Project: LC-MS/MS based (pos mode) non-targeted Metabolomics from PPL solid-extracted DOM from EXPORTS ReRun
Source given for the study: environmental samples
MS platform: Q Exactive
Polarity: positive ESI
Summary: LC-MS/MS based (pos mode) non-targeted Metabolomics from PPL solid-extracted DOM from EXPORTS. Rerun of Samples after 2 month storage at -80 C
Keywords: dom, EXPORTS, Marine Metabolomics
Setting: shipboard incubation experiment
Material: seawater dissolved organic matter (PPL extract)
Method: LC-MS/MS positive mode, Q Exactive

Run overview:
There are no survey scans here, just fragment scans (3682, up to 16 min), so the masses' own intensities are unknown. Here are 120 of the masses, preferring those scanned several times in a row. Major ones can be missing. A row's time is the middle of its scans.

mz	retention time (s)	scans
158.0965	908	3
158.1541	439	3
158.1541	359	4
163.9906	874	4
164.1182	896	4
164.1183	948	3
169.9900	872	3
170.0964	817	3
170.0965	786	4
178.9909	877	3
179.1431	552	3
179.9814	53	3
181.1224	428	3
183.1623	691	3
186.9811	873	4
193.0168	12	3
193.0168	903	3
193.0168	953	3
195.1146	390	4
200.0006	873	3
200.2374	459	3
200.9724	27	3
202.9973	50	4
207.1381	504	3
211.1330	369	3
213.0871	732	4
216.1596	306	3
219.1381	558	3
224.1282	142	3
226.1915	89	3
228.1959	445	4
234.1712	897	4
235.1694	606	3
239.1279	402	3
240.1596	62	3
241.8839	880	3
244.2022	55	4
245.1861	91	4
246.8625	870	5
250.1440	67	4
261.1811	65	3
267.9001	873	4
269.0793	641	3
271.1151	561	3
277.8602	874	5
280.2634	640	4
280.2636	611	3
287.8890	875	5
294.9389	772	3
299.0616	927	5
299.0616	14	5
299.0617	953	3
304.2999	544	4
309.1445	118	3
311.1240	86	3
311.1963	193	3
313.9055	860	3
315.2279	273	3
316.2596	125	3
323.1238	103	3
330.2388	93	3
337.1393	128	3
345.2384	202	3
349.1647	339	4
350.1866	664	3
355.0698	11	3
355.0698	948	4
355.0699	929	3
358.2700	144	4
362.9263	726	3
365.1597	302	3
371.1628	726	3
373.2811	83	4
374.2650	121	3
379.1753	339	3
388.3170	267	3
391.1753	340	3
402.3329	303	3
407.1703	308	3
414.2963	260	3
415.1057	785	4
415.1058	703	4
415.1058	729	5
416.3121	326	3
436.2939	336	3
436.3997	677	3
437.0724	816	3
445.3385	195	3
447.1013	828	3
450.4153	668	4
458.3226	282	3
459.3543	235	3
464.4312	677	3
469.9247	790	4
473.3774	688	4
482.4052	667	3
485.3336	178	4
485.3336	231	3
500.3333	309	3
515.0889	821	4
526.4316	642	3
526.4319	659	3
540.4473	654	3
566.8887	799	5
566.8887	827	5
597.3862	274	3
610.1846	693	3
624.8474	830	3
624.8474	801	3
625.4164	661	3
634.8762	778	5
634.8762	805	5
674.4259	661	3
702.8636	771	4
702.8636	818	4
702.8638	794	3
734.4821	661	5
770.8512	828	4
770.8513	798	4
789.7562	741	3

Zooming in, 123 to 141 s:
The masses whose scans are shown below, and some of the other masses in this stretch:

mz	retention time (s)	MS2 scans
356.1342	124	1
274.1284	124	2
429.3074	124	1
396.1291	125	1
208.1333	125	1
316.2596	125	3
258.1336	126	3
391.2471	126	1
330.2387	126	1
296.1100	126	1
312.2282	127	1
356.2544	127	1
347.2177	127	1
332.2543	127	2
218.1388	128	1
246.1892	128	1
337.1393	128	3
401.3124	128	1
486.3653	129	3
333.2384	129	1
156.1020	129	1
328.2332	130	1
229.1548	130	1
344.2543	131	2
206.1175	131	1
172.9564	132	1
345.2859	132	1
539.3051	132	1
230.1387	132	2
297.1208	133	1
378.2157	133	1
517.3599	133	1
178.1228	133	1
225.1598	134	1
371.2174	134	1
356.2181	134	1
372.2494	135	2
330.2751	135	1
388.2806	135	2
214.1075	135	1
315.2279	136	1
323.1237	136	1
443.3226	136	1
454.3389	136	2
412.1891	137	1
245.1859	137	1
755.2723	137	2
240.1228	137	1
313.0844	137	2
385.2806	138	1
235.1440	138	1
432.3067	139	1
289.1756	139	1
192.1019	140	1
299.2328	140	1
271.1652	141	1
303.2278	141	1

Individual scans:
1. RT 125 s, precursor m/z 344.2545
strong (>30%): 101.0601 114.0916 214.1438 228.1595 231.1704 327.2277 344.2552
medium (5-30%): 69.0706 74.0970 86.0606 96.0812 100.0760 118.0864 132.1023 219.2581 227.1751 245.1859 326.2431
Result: Likely formula C17H33N3O4 ([M+H]+, ion C17H34N3O4+). Confidence 0.97.
Peak formulas, by exact mass: 344.2552 C17H34N3O4+ (precursor); 245.1859 C12H25N2O3+ (loss of C5H9NO); 231.1704 C11H23N2O3+; 228.1595 C12H22NO3+; 214.1438 C11H20NO3+; 132.1023 C6H14NO2+; 118.0864 C5H12NO2+; 114.0916 C6H12NO+; 101.0601 C5H9O2+; 100.0760 C5H10NO+; 96.0812 C6H10N+; 86.0606 C4H8NO+; 74.0970 C4H12N+; 69.0706 C5H9+
Chance of each structure for C17H33N3O4 [M+H]+: NCCCCCC(=O)NCCCCCC(=O)NCCCCC(=O)O (in silico) (14%); CC(C)C(NC(=O)CCCCCNC(=O)CCCCCN)C(=O)O (in silico) (3%); none of these (83%)

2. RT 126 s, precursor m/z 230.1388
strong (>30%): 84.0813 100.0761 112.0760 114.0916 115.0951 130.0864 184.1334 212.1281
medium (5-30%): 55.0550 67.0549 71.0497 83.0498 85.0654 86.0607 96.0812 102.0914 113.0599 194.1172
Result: Ion formula C11H20NO4+; adduct and structure open. Confidence 1.00.
Peak formulas, by exact mass: 212.1281 C11H18NO3+ (loss of H2O); 194.1172 C11H16NO2+ (loss of 2 H2O); 184.1334 C10H18NO2+ (loss of CH2O2); 130.0864 C6H12NO2+; 114.0916 C6H12NO+; 113.0599 C6H9O2+; 112.0760 C6H10NO+; 102.0914 C5H12NO+; 100.0761 C5H10NO+; 96.0812 C6H10N+; 86.0607 C4H8NO+; 85.0654 C5H9O+; 84.0813 C5H10N+; 83.0498 C5H7O+; 71.0497 C4H7O+; 67.0549 C5H7+; 55.0550 C4H7+

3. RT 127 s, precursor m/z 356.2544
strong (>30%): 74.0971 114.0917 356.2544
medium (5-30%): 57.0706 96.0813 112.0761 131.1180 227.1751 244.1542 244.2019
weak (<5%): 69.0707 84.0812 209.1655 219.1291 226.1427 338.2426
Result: Likely formula C18H33N3O4 ([M+H]+, ion C18H34N3O4+). Confidence 0.71.
Peak formulas, by exact mass: 356.2544 C18H34N3O4+ (precursor); 244.2019 C12H26N3O2+; 244.1542 C12H22NO4+; 209.1655 C12H21N2O+; 131.1180 C6H15N2O+; 114.0917 C6H12NO+; 112.0761 C6H10NO+; 96.0813 C6H10N+; 84.0812 C5H10N+; 74.0971 C4H12N+; 69.0707 C5H9+; 57.0706 C4H9+

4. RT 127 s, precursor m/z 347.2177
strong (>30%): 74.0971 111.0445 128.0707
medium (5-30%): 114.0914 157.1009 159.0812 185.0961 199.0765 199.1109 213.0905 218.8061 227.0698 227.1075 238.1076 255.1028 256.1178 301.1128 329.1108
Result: By mass alone: 128.0707 C6H10NO2+, 114.0914 C6H12NO+, 111.0445 C6H7O2+, 74.0971 C4H12N+. Formula candidates: C16H31N2O6+ 0.16.

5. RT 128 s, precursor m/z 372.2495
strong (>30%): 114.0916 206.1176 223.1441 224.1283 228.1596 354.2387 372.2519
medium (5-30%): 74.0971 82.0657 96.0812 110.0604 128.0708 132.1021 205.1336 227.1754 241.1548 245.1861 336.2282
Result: Likely formula C18H33N3O5 ([M+H]+, ion C18H34N3O5+). Confidence 0.96.
Peak formulas, by exact mass: 372.2519 C18H34N3O5+ (precursor); 245.1861 C12H25N2O3+; 241.1548 C12H21N2O3+; 228.1596 C12H22NO3+; 227.1754 C12H23N2O2+; 224.1283 C12H18NO3+; 223.1441 C12H19N2O2+; 132.1021 C6H14NO2+; 128.0708 C6H10NO2+; 114.0916 C6H12NO+; 110.0604 C6H8NO+; 96.0812 C6H10N+; 82.0657 C5H8N+; 74.0971 C4H12N+

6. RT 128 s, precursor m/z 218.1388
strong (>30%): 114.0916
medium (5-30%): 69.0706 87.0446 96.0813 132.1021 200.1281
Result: Ion formula C10H20NO4+; adduct and structure open. Confidence 1.00.
Peak formulas, by exact mass: 200.1281 C10H18NO3+ (loss of H2O); 132.1021 C6H14NO2+ (loss of C4H6O2); 114.0916 C6H12NO+; 96.0813 C6H10N+; 87.0446 C4H7O2+; 69.0706 C5H9+

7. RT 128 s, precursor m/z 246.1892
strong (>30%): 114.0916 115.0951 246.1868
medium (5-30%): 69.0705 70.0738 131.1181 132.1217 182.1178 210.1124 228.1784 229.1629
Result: Precursor loses NH3 to 229.1629. By mass alone: 114.0916 C6H12NO+, 69.0705 C5H9+.

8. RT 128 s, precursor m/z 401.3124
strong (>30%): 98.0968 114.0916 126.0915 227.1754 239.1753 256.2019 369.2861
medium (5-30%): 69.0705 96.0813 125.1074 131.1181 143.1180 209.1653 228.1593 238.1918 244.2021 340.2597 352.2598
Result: Likely formula C20H40N4O4 ([M+H]+, ion C20H41N4O4+). Confidence 0.88.
Peak formulas, by exact mass: 352.2598 C19H34N3O3+; 340.2597 C18H34N3O3+ (loss of C2H7NO); 256.2019 C13H26N3O2+; 244.2021 C12H26N3O2+; 239.1753 C13H23N2O2+; 238.1918 C13H24N3O+; 228.1593 C12H22NO3+; 227.1754 C12H23N2O2+; 209.1653 C12H21N2O+; 143.1180 C7H15N2O+; 131.1181 C6H15N2O+; 126.0915 C7H12NO+; 125.1074 C7H13N2+; 114.0916 C6H12NO+; 98.0968 C6H12N+; 96.0813 C6H10N+; 69.0705 C5H9+

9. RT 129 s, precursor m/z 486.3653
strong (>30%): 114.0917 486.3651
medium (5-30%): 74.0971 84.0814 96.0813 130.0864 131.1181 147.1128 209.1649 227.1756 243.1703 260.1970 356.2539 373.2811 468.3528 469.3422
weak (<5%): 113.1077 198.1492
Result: Likely formula C24H47N5O5 ([M+H]+, ion C24H48N5O5+). Confidence 0.97. Class: Carboxylic acids and derivatives.
Peak formulas, by exact mass: 486.3651 C24H48N5O5+ (precursor); 373.2811 C18H37N4O4+; 260.1970 C12H26N3O3+; 243.1703 C12H23N2O3+; 227.1756 C12H23N2O2+; 209.1649 C12H21N2O+; 198.1492 C11H20NO2+; 147.1128 C6H15N2O2+; 131.1181 C6H15N2O+; 130.0864 C6H12NO2+; 114.0917 C6H12NO+; 113.1077 C6H13N2+; 96.0813 C6H10N+; 84.0814 C5H10N+; 74.0971 C4H12N+

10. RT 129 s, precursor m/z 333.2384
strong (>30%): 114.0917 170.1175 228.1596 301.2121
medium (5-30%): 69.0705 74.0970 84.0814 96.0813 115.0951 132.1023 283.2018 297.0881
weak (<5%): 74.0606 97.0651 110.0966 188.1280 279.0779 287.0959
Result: Ion formula probably C16H33N2O5+. Confidence 0.52.
Peak formulas, by exact mass: 283.2018 C15H27N2O3+; 228.1596 C12H22NO3+; 188.1280 C9H18NO3+; 170.1175 C9H16NO2+; 132.1023 C6H14NO2+; 114.0917 C6H12NO+; 110.0966 C7H12N+; 97.0651 C6H9O+; 96.0813 C6H10N+; 84.0814 C5H10N+; 74.0970 C4H12N+; 74.0606 C3H8NO+; 69.0705 C5H9+

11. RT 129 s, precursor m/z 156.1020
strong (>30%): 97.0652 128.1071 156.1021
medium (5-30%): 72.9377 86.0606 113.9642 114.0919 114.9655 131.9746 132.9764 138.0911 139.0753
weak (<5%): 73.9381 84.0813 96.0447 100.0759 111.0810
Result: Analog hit: 5-aminolevulinic acid | NCC(=O)CCC(=O)O | [M+H-H2O]+ | delta +42.0470 | +C3H6. That gives C8H14NO2+. The formula is firmer than the structure.
Peak formulas, by exact mass: 156.1021 C8H14NO2+ (precursor); 139.0753 C8H11O2+ (loss of NH3); 138.0911 C8H12NO+ (loss of H2O); 128.1071 C7H14NO+ (loss of CO); 114.0919 C6H12NO+ (loss of C2H2O); 111.0810 C7H11O+ (loss of CH3NO); 97.0652 C6H9O+ (loss of C2H5NO); 96.0447 C5H6NO+ (loss of C3H8O); 86.0606 C4H8NO+ (loss of C4H6O)

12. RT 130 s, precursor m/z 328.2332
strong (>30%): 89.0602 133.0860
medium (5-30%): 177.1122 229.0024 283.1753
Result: Likely formula C14H30O7 ([M+NH4]+, ion C14H34NO7+). Confidence 0.92. Class: Organooxygen compounds.
Peak formulas, by exact mass: 283.1753 C12H27O7+ (loss of C2H7N); 177.1122 C8H17O4+; 133.0860 C6H13O3+; 89.0602 C4H9O2+
Chance of each structure for C14H30O7 [M+NH4]+: CCOCCOCCOCCOCCOCCOCCO (48%); CCC(O)COCCOCCOCCOCCOCCO (3%); none of these (49%)

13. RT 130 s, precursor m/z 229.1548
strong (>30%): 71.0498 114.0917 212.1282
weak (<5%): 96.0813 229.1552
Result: Ion formula C11H21N2O3+; adduct and structure open. Confidence 0.99.
Peak formulas, by exact mass: 229.1552 C11H21N2O3+ (precursor); 212.1282 C11H18NO3+ (loss of NH3); 114.0917 C6H12NO+; 96.0813 C6H10N+; 71.0498 C4H7O+

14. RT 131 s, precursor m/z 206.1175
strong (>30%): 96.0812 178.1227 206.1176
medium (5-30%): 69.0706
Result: Ion formula C12H16NO2+; adduct and structure open. Confidence 0.99.
Peak formulas, by exact mass: 206.1176 C12H16NO2+ (precursor); 178.1227 C11H16NO+ (loss of CO); 96.0812 C6H10N+; 69.0706 C5H9+

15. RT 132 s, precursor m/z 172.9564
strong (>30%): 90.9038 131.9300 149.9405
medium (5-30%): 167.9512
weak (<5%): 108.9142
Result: Likely inorganic or metal-containing ion. Confidence 0.80.

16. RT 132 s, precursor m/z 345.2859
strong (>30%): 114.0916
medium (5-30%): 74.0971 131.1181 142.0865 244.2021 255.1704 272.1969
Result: Formula candidates: C17H37N4O3+ 0.72. The first would be C17H36N4O3 as [M+H]+. If C17H37N4O3+: fragment formulas: 272.1969 C13H26N3O3+, 244.2021 C12H26N3O2+, 142.0865 C7H12NO2+, 131.1181 C6H15N2O+, 114.0916 C6H12NO+, 74.0971 C4H12N+.

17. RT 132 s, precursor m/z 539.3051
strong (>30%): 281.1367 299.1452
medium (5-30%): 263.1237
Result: Likely formula C12H22N2O4 ([2M+Na]+, ion C24H44N4NaO8+). Another ion of the same compound would help confirm this. Confidence 0.78.
Peak formulas, by exact mass: 299.1452 C10H23N2O8+; 281.1367 C13H22NaO5+; 263.1237 C10H19N2O6+

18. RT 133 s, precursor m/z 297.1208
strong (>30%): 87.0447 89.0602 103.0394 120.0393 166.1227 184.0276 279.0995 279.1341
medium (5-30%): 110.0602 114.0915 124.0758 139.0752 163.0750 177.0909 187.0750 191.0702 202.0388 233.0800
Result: By mass alone: 124.0758 C7H10NO+, 114.0915 C6H12NO+, 110.0602 C6H8NO+, 103.0394 C4H7O3+, 89.0602 C4H9O2+, 87.0447 C4H7O2+.

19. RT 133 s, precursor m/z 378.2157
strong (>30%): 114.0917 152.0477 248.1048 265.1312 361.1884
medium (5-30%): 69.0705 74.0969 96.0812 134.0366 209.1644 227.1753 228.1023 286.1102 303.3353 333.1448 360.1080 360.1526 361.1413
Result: [M+K]+ of C18H33N3O3; best candidate, uncertain: O=C1CCCCCNC(=O)CCCCCNC(=O)CCCCCN1. Another ion of the same compound would help confirm this. Confidence 0.67.
Peak formulas, by exact mass: 265.1312 C12H22KN2O2+; 248.1048 C12H19KNO2+; 227.1753 C12H23N2O2+; 152.0477 C6H11KNO+; 134.0366 C6H9KN+; 114.0917 C6H12NO+; 96.0812 C6H10N+; 74.0969 C4H12N+; 69.0705 C5H9+

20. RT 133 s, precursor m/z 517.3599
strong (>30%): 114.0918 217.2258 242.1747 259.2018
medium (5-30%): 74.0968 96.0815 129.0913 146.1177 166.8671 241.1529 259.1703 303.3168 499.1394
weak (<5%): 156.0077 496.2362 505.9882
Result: By mass alone: 146.1177 C7H16NO2+, 129.0913 C7H13O2+, 114.0918 C6H12NO+, 96.0815 C6H10N+, 74.0968 C4H12N+.

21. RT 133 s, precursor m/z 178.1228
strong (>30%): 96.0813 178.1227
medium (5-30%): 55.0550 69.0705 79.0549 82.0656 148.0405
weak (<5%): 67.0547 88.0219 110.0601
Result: Ion formula C11H16NO+; adduct and structure open. Confidence 0.98.
Peak formulas, by exact mass: 178.1227 C11H16NO+ (precursor); 110.0601 C6H8NO+ (loss of C5H8); 96.0813 C6H10N+ (loss of C5H6O); 82.0656 C5H8N+ (loss of C6H8O); 79.0549 C6H7+ (loss of C5H9NO); 69.0705 C5H9+; 67.0547 C5H7+; 55.0550 C4H7+

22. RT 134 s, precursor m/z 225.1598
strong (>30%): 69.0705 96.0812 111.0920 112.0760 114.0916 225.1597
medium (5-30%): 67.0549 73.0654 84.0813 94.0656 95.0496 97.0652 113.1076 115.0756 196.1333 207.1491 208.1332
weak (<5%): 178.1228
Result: Ion formula C12H21N2O2+; adduct and structure open. Confidence 0.98.
Peak formulas, by exact mass: 225.1597 C12H21N2O2+ (precursor); 208.1332 C12H18NO2+ (loss of NH3); 207.1491 C12H19N2O+ (loss of H2O); 196.1333 C11H18NO2+ (loss of CH3N); 178.1228 C11H16NO+ (loss of CH5NO); 115.0756 C6H11O2+; 114.0916 C6H12NO+; 113.1076 C6H13N2+; 112.0760 C6H10NO+; 111.0920 C6H11N2+; 97.0652 C6H9O+; 96.0812 C6H10N+; 95.0496 C6H7O+; 94.0656 C6H8N+; 84.0813 C5H10N+; 73.0654 C4H9O+; 69.0705 C5H9+; 67.0549 C5H7+

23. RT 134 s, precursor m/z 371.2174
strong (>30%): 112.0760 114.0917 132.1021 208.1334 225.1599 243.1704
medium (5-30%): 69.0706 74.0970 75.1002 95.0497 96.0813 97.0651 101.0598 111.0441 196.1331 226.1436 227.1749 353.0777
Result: Likely formula C18H30N2O6 ([M+H]+, ion C18H31N2O6+). Confidence 0.86.
Peak formulas, by exact mass: 243.1704 C12H23N2O3+; 226.1436 C12H20NO3+; 225.1599 C12H21N2O2+; 208.1334 C12H18NO2+; 196.1331 C11H18NO2+; 132.1021 C6H14NO2+; 114.0917 C6H12NO+; 112.0760 C6H10NO+; 111.0441 C6H7O2+; 101.0598 C5H9O2+; 97.0651 C6H9O+; 96.0813 C6H10N+; 95.0497 C6H7O+; 74.0970 C4H12N+; 69.0706 C5H9+

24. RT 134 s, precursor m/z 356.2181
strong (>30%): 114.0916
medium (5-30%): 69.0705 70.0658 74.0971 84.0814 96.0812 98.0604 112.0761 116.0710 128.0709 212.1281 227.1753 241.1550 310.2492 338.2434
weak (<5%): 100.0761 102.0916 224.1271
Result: Ion formula probably C17H30N3O5+. Confidence 0.72.
Peak formulas, by exact mass: 241.1550 C12H21N2O3+; 227.1753 C12H23N2O2+; 212.1281 C11H18NO3+; 128.0709 C6H10NO2+; 116.0710 C5H10NO2+; 114.0916 C6H12NO+; 112.0761 C6H10NO+; 102.0916 C5H12NO+; 100.0761 C5H10NO+; 98.0604 C5H8NO+; 96.0812 C6H10N+; 84.0814 C5H10N+; 74.0971 C4H12N+; 70.0658 C4H8N+; 69.0705 C5H9+

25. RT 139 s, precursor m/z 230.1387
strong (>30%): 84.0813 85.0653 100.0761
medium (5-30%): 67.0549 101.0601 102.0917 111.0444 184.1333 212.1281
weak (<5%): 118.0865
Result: Ion formula C11H20NO4+; adduct and structure open. Confidence 1.00.
Peak formulas, by exact mass: 212.1281 C11H18NO3+ (loss of H2O); 184.1333 C10H18NO2+ (loss of CH2O2); 118.0865 C5H12NO2+; 111.0444 C6H7O2+; 102.0917 C5H12NO+; 101.0601 C5H9O2+; 100.0761 C5H10NO+; 85.0653 C5H9O+; 84.0813 C5H10N+; 67.0549 C5H7+

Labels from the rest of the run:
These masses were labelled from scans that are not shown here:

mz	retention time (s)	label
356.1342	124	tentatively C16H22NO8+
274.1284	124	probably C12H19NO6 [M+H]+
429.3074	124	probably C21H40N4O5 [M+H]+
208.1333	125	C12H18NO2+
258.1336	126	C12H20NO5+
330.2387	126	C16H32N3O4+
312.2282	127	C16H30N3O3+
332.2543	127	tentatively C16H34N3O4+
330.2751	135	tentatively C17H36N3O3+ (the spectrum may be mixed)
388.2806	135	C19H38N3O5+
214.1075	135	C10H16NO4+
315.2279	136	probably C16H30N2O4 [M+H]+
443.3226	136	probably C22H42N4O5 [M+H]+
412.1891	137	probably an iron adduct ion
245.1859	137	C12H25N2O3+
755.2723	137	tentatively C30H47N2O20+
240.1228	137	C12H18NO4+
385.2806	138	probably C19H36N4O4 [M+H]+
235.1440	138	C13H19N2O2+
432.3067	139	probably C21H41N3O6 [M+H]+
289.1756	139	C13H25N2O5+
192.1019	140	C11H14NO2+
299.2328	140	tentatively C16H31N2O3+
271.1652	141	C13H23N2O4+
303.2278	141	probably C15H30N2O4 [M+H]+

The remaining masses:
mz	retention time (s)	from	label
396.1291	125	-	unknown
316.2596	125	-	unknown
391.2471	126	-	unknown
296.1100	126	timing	probably [M+Na]+ of the molecule that gives 274.1284 (C12H19NO6)
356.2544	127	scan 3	probably C18H33N3O4 [M+H]+
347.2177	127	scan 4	unknown
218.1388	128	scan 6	C10H20NO4+
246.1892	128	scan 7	unknown
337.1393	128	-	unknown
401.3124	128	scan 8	probably C20H40N4O4 [M+H]+
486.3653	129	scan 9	probably C24H47N5O5 [M+H]+
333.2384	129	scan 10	tentatively C16H33N2O5+
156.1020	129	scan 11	C8H14NO2+
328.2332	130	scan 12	probably C14H30O7 [M+NH4]+
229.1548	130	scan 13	C11H21N2O3+
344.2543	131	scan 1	probably C17H33N3O4 [M+H]+
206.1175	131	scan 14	C12H16NO2+
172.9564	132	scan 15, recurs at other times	probably an inorganic or metal-containing ion (perhaps background, or a peak's tail)
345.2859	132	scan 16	unknown
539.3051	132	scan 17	probably C12H22N2O4 [2M+Na]+
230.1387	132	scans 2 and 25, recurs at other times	C11H20NO4+ (perhaps background, or a peak's tail)
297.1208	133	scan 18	unknown
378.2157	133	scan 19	tentatively O=C1CCCCCNC(=O)CCCCCNC(=O)CCCCCN1, C18H33N3O3 [M+K]+, usually a lab contaminant
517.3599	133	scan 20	unknown
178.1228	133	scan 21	C11H16NO+
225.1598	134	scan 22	C12H21N2O2+
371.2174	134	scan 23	probably C18H30N2O6 [M+H]+
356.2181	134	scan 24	tentatively C17H30N3O5+
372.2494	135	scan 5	probably C18H33N3O5 [M+H]+
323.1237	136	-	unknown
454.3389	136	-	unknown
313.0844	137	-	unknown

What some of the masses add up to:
- At 124 s, 2 masses probably come from one molecule, C12H19NO6: 274.1284 [M+H]+ and 296.1100 [M+Na]+.